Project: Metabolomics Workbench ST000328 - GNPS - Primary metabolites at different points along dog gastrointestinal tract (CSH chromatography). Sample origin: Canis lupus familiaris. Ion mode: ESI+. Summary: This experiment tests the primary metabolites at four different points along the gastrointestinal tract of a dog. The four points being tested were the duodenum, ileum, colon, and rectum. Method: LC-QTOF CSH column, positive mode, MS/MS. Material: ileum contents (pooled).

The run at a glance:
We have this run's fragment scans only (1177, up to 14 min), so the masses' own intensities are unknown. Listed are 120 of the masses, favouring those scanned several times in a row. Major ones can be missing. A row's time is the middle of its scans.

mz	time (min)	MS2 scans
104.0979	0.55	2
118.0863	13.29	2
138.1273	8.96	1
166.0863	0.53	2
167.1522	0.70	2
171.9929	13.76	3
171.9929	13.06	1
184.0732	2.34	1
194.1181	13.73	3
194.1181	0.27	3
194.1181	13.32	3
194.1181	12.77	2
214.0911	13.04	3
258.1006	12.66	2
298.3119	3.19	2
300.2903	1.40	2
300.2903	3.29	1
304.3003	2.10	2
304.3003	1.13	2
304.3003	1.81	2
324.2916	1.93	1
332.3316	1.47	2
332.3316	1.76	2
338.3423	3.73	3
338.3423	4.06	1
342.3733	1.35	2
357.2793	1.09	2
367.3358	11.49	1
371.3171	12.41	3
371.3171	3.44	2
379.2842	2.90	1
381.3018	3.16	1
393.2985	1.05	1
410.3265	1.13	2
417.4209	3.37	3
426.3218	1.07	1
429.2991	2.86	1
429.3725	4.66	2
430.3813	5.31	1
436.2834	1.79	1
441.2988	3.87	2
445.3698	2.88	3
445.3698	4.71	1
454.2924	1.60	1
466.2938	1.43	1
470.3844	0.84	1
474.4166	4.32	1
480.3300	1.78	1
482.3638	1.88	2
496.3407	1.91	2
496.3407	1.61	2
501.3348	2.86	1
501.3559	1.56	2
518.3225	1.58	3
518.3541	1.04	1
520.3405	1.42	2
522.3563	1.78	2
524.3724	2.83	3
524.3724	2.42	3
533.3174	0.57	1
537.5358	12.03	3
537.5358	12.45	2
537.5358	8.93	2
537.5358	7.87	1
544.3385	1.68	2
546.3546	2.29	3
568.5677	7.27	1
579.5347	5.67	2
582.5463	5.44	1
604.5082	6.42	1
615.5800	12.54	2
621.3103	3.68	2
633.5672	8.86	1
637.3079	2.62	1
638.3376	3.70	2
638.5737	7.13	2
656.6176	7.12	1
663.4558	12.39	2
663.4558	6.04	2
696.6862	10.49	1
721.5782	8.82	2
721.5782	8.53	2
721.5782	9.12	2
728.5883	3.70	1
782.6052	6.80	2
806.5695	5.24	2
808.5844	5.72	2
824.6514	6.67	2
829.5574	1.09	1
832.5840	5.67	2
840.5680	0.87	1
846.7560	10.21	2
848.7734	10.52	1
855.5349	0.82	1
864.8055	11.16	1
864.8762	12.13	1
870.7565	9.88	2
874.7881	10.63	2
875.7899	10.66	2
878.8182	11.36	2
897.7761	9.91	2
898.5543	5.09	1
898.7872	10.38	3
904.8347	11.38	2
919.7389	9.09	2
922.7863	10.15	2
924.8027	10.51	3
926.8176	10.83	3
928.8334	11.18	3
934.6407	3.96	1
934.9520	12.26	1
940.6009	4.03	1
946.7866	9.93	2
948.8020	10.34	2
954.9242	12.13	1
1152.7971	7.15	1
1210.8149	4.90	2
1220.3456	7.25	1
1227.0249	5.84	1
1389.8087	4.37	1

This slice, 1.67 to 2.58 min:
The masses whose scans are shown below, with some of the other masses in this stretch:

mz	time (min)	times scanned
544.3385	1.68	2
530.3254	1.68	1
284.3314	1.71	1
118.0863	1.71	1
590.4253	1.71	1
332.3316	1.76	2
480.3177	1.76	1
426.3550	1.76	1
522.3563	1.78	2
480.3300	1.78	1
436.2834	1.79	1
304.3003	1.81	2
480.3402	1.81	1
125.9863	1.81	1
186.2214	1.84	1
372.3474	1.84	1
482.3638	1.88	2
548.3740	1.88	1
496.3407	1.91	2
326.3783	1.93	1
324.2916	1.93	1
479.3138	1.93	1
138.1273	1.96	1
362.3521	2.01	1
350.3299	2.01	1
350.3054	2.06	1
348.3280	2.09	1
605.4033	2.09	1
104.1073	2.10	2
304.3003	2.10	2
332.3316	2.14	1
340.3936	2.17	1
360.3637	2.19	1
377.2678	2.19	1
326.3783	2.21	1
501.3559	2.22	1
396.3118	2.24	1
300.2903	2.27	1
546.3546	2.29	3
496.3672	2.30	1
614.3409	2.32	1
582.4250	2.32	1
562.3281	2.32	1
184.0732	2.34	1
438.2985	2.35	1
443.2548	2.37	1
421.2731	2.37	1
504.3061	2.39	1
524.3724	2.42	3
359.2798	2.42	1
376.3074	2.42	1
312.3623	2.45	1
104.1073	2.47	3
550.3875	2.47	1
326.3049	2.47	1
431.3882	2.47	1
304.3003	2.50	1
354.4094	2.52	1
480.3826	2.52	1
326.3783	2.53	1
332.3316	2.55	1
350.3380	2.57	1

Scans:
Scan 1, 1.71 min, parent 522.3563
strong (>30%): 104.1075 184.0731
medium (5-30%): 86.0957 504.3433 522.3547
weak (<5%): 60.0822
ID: Fragments are those of a lysophosphatidylcholine. Mass fits LPC 18:1, C26H52NO7P, as [M+H]+.

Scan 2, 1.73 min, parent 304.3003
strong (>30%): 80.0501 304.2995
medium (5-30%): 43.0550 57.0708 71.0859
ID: Tentative composition C21H38N+. This scan alone may not settle the call.

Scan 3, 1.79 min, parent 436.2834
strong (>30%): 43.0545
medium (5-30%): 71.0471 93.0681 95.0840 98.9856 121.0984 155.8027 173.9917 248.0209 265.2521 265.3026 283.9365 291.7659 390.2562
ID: Assigned product ions: 265.2521 C18H33O+, 43.0545 C3H7+. Ion C21H43NO6P+, likely [M+NH4]+ of C21H39O6P; structure open.
Possible structures for C21H39O6P [M+NH4]+ (probability):
- CPA(18:1(9Z)/0:0), CCCCCCCCC=CCCCCCCCC(=O)OCC1COP(=O)(O)O1, p=0.43
- CCCCCCCCC=CCCCCCCCC(=O)OC1COP(=O)(O)OC1, p=0.03
- none of these, p=0.54

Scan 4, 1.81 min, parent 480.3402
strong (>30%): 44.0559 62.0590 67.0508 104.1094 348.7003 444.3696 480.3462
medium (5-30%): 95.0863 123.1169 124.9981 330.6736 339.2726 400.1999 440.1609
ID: By mass alone: 123.1169 C9H15+.

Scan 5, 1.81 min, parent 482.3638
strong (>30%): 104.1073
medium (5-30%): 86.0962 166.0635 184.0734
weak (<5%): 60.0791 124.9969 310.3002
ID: Assigned ions: 184.0734 C5H15NO4P+, 104.1073 C5H14NO+, 86.0962 C5H12N+. LPC O-16:0, C24H52NO6P, [M+H]+ (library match).

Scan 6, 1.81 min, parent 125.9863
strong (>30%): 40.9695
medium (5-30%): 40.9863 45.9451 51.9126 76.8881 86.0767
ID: Likely inorganic or metal-containing ion.

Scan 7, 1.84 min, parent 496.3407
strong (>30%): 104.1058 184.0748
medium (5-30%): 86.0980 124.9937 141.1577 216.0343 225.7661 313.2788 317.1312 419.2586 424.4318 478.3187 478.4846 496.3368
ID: Assigned product ions: 184.0748 C12H10NO+, 104.1058 C5H14NO+. Composition C24H51NO7P+; not identified further. Likely class: Glycerophospholipids.

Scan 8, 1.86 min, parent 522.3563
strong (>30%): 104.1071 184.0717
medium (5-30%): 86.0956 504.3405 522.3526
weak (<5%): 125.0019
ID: Fragment formulas: 184.0717 C5H15NO4P+, 104.1071 C5H14NO+, 86.0956 C5H12N+. lysophosphatidylcholine; LPC 18:1; C26H52NO7P; [M+H]+.

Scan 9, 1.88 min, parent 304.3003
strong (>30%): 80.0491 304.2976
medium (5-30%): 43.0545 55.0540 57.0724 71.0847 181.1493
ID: Peaks explained: 80.0491 C5H6N+, 71.0847 C5H11+. Cetylpyridinium, CCCCCCCCCCCCCCCC[n+]1ccccc1 or a close isomer (C21H38N, [M]+).

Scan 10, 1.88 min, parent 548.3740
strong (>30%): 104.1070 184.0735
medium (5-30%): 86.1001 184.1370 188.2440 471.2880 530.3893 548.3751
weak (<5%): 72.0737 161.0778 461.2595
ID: Fragment formulas: 184.0735 C5H15NO4P+, 104.1070 C5H14NO+. Lipid: LPC 20:2 (C28H54NO7P, [M+H]+). Double-bond position and branching are not determined.

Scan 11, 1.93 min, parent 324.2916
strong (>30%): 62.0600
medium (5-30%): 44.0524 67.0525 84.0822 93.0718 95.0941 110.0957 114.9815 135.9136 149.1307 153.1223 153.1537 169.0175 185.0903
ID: Fragments: 110.0957 C7H12N+, 62.0600 C2H8NO+. Fragments are those of a N-acylethanolamine. Mass fits NAE 18:2, C20H37NO2, as [M+H]+.

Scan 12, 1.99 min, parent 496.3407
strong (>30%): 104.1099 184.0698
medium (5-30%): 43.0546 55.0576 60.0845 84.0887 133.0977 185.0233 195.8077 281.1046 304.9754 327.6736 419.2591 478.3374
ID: Composition C24H51NO7P+; not identified further.

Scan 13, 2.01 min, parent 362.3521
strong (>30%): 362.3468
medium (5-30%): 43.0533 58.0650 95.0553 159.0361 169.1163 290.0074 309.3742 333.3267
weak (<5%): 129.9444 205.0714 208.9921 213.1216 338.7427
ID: By mass alone: 58.0650 C3H8N+.

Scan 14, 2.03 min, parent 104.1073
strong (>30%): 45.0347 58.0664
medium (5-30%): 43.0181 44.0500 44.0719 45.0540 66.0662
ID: Composition C5H14NO+; not identified further. This scan alone may not settle the call.

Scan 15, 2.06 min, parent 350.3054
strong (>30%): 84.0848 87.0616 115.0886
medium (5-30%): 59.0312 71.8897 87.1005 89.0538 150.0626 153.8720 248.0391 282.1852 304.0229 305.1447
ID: Tentative composition C22H40NO2+. Much of the strong signal is not assigned to this ion.

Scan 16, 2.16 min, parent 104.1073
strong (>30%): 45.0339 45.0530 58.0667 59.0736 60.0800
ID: Fragments: 60.0800 C3H10N+, 45.0339 C2H5O+. Level 2: Choline | C5H14NO | [M]+ | C[N+](C)(C)CCO

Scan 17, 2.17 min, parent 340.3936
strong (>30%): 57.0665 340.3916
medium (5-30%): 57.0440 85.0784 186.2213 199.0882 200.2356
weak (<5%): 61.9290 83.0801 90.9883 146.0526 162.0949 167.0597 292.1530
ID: Fragments: 200.2356 C13H30N+, 186.2213 C12H28N+. Tentative composition C23H50N+.

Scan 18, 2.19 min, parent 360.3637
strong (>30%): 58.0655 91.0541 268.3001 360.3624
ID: Peaks explained: 91.0541 C7H7+, 58.0655 C3H8N+. Cetalkonium, CCCCCCCCCCCCCCCC[N+](C)(C)Cc1ccccc1 or a close isomer (C25H46N, [M]+). Likely class: Benzene and substituted derivatives.

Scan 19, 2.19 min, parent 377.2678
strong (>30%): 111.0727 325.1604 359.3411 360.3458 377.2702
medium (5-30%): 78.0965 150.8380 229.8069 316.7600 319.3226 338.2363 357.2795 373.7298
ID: Tentative composition C21H38NaO4+. This ion alone may not settle the call.

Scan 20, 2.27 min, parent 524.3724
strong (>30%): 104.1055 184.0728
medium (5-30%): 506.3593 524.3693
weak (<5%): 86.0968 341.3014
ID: Fragment formulas: 506.3593 C26H53NO6P+, 184.0728 C5H15NO4P+, 86.0968 C5H12N+. Level 3: LPC 18:0 | C26H54NO7P | [M+H]+.

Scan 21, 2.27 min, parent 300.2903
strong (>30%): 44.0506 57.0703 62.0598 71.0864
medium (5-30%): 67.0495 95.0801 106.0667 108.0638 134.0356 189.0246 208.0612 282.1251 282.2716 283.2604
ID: Assigned ions: 62.0598 C2H8NO+, 57.0703 C4H9+. Fragments are those of a N-acylethanolamine. Mass fits NAE 16:0, C18H37NO2, as [M+H]+.

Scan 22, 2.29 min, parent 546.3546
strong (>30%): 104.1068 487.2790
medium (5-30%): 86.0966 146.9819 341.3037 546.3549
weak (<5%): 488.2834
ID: Assigned product ions: 487.2790 C23H45NaO7P+, 104.1068 C5H14NO+. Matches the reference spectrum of LPC 18:0: C26H54NO7P, ion [M+Na]+. Compound class: lysophosphatidylcholine.

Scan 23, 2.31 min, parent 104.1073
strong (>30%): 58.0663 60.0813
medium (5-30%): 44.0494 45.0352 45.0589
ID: Assigned ions: 60.0813 C3H10N+, 44.0494 C2H6N+. [M]+ of Choline (C5H14NO); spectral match. C[N+](C)(C)CCO. Compound class: Organic nitrogen compounds / Organonitrogen compounds.

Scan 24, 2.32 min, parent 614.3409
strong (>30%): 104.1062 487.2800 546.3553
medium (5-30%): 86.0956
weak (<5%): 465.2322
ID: By mass alone: 104.1062 C5H14NO+, 86.0956 C5H12N+. Commonly read as 104.1062 (choline), though other structures fit.

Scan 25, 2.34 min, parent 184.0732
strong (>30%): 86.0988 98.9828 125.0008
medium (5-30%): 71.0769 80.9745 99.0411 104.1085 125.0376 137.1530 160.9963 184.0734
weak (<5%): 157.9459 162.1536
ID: Composition C5H15NO4P+; not identified further. This scan alone may not settle the call.

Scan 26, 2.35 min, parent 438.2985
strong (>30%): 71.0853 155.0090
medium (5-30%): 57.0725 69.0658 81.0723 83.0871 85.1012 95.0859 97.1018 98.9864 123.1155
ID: By mass alone: 95.0859 C7H11+, 85.1012 C6H13+, 71.0853 C5H11+.

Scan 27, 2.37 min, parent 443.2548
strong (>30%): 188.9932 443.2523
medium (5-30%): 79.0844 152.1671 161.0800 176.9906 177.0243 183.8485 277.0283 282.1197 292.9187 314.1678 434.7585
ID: Composition C21H41NaO6P+; not identified further. This ion alone may not settle the call.

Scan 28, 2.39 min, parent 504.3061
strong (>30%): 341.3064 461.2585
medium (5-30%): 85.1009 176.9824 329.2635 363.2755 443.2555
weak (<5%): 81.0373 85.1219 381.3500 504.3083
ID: Tentative composition C23H48NNaO7P+. This scan alone may not settle the call. Much of the strong signal is not assigned to this ion.

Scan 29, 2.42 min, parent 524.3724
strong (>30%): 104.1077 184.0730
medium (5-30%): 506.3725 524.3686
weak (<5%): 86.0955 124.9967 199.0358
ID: Assigned ions: 184.0730 C5H15NO4P+, 86.0955 C5H12N+. Level 3: LPC 18:0 | C26H54NO7P | [M+H]+.

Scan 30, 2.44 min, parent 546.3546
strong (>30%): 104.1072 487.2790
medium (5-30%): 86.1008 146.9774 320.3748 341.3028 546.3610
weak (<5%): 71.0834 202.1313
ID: Losses: C3H9N (trimethylamine) to 487.2790. Marker ions: 104.1072 choline. C26H54NO7P, seen as [M+Na]+: LPC 18:0. (lysophosphatidylcholine)

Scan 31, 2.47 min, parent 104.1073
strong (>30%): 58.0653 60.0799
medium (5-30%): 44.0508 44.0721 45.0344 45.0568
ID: Fragment formulas: 60.0799 C3H10N+, 58.0653 C3H8N+. Choline, C5H14NO, [M]+, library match (level 2). SMILES C(O)C[N+](C)(C)C

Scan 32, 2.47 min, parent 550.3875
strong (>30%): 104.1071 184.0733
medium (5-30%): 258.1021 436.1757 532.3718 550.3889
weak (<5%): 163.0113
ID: Assigned ions: 532.3718 C28H55NO6P+, 184.0733 C5H15NO4P+, 104.1071 C5H14NO+. Level 3: LPC 20:1 | C28H56NO7P | [M+H]+.

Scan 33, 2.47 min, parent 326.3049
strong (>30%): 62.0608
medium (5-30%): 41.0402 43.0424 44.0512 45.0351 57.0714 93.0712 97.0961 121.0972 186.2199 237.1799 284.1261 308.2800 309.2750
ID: [M+H]+ of NAE 18:1, C20H39NO2 (rule-based lipid annotation). The chain is known only by its carbons and double bonds.

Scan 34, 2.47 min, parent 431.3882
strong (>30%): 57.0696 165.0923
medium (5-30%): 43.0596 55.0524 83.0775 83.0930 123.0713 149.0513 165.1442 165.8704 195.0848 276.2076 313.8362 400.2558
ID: Tentative composition C29H51O2+. This scan alone may not settle the call.

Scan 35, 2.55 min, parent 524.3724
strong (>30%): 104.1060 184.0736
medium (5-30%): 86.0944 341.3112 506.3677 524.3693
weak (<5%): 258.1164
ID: Fragment formulas: 184.0736 C5H15NO4P+, 104.1060 C5H14NO+. [M+H]+ of LPC 18:0, C26H54NO7P (rule-based lipid annotation). The spectrum gives chain length, not branching or attachment site.

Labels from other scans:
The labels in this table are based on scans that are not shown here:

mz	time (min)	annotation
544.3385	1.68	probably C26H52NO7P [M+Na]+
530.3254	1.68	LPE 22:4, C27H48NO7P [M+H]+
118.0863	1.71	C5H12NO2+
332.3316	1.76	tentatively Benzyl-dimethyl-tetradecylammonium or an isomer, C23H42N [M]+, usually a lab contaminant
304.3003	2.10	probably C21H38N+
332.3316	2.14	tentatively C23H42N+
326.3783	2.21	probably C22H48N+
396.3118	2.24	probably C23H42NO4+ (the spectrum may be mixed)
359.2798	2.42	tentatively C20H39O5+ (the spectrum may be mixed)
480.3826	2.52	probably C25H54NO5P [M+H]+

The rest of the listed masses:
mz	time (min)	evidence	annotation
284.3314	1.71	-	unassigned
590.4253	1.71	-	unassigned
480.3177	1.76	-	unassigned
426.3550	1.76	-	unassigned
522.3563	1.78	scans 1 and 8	LPC 18:1, C26H52NO7P [M+H]+
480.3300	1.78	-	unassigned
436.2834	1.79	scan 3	probably C21H39O6P [M+NH4]+
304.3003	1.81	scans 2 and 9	Cetylpyridinium or an isomer, C21H38N [M]+, usually a lab contaminant
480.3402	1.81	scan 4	unassigned
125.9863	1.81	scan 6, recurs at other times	probably an inorganic or metal-containing ion (perhaps background, or a peak's tail)
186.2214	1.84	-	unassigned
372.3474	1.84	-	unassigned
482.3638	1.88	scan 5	putatively LPC O-16:0, C24H52NO6P [M+H]+
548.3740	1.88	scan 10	LPC 20:2, C28H54NO7P [M+H]+
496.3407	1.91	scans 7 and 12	C24H51NO7P+
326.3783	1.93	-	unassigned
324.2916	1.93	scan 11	NAE 18:2, C20H37NO2 [M+H]+
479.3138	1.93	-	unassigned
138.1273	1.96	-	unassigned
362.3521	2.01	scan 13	unassigned
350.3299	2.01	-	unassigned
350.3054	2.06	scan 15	tentatively C22H40NO2+ (the spectrum may be mixed)
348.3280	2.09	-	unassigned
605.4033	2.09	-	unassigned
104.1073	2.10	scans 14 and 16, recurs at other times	putatively Choline, C5H14NO [M]+ (perhaps background, or a peak's tail)
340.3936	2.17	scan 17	tentatively C23H50N+
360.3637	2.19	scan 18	Cetalkonium or an isomer, C25H46N [M]+, usually a lab contaminant
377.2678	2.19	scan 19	tentatively C21H38NaO4+
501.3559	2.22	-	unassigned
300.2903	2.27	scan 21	NAE 16:0, C18H37NO2 [M+H]+
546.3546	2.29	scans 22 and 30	putatively LPC 18:0, C26H54NO7P [M+Na]+
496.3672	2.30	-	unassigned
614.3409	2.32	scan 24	unassigned
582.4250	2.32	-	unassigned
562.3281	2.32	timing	probably [M+K]+ of the molecule that gives 546.3546 (putatively LPC 18:0)
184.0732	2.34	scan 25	probably C5H15NO4P+
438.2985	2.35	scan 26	unassigned
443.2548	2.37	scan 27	probably C21H41NaO6P+
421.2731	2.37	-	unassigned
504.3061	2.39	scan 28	tentatively C23H48NNaO7P+ (the spectrum may be mixed)
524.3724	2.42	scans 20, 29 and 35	LPC 18:0, C26H54NO7P [M+H]+
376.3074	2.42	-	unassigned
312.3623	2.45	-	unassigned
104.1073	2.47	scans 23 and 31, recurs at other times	putatively Choline, C5H14NO [M]+ (perhaps background, or a peak's tail)
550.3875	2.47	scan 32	LPC 20:1, C28H56NO7P [M+H]+
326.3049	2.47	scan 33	NAE 18:1, C20H39NO2 [M+H]+
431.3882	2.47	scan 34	tentatively C29H51O2+
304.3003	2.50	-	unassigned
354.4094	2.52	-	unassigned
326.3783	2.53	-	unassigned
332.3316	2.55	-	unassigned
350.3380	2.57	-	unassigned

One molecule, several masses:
- At 2.29 min, 2 masses probably come from one molecule, putatively LPC 18:0 (C26H54NO7P): 546.3546 [M+Na]+ and 562.3281 [M+K]+.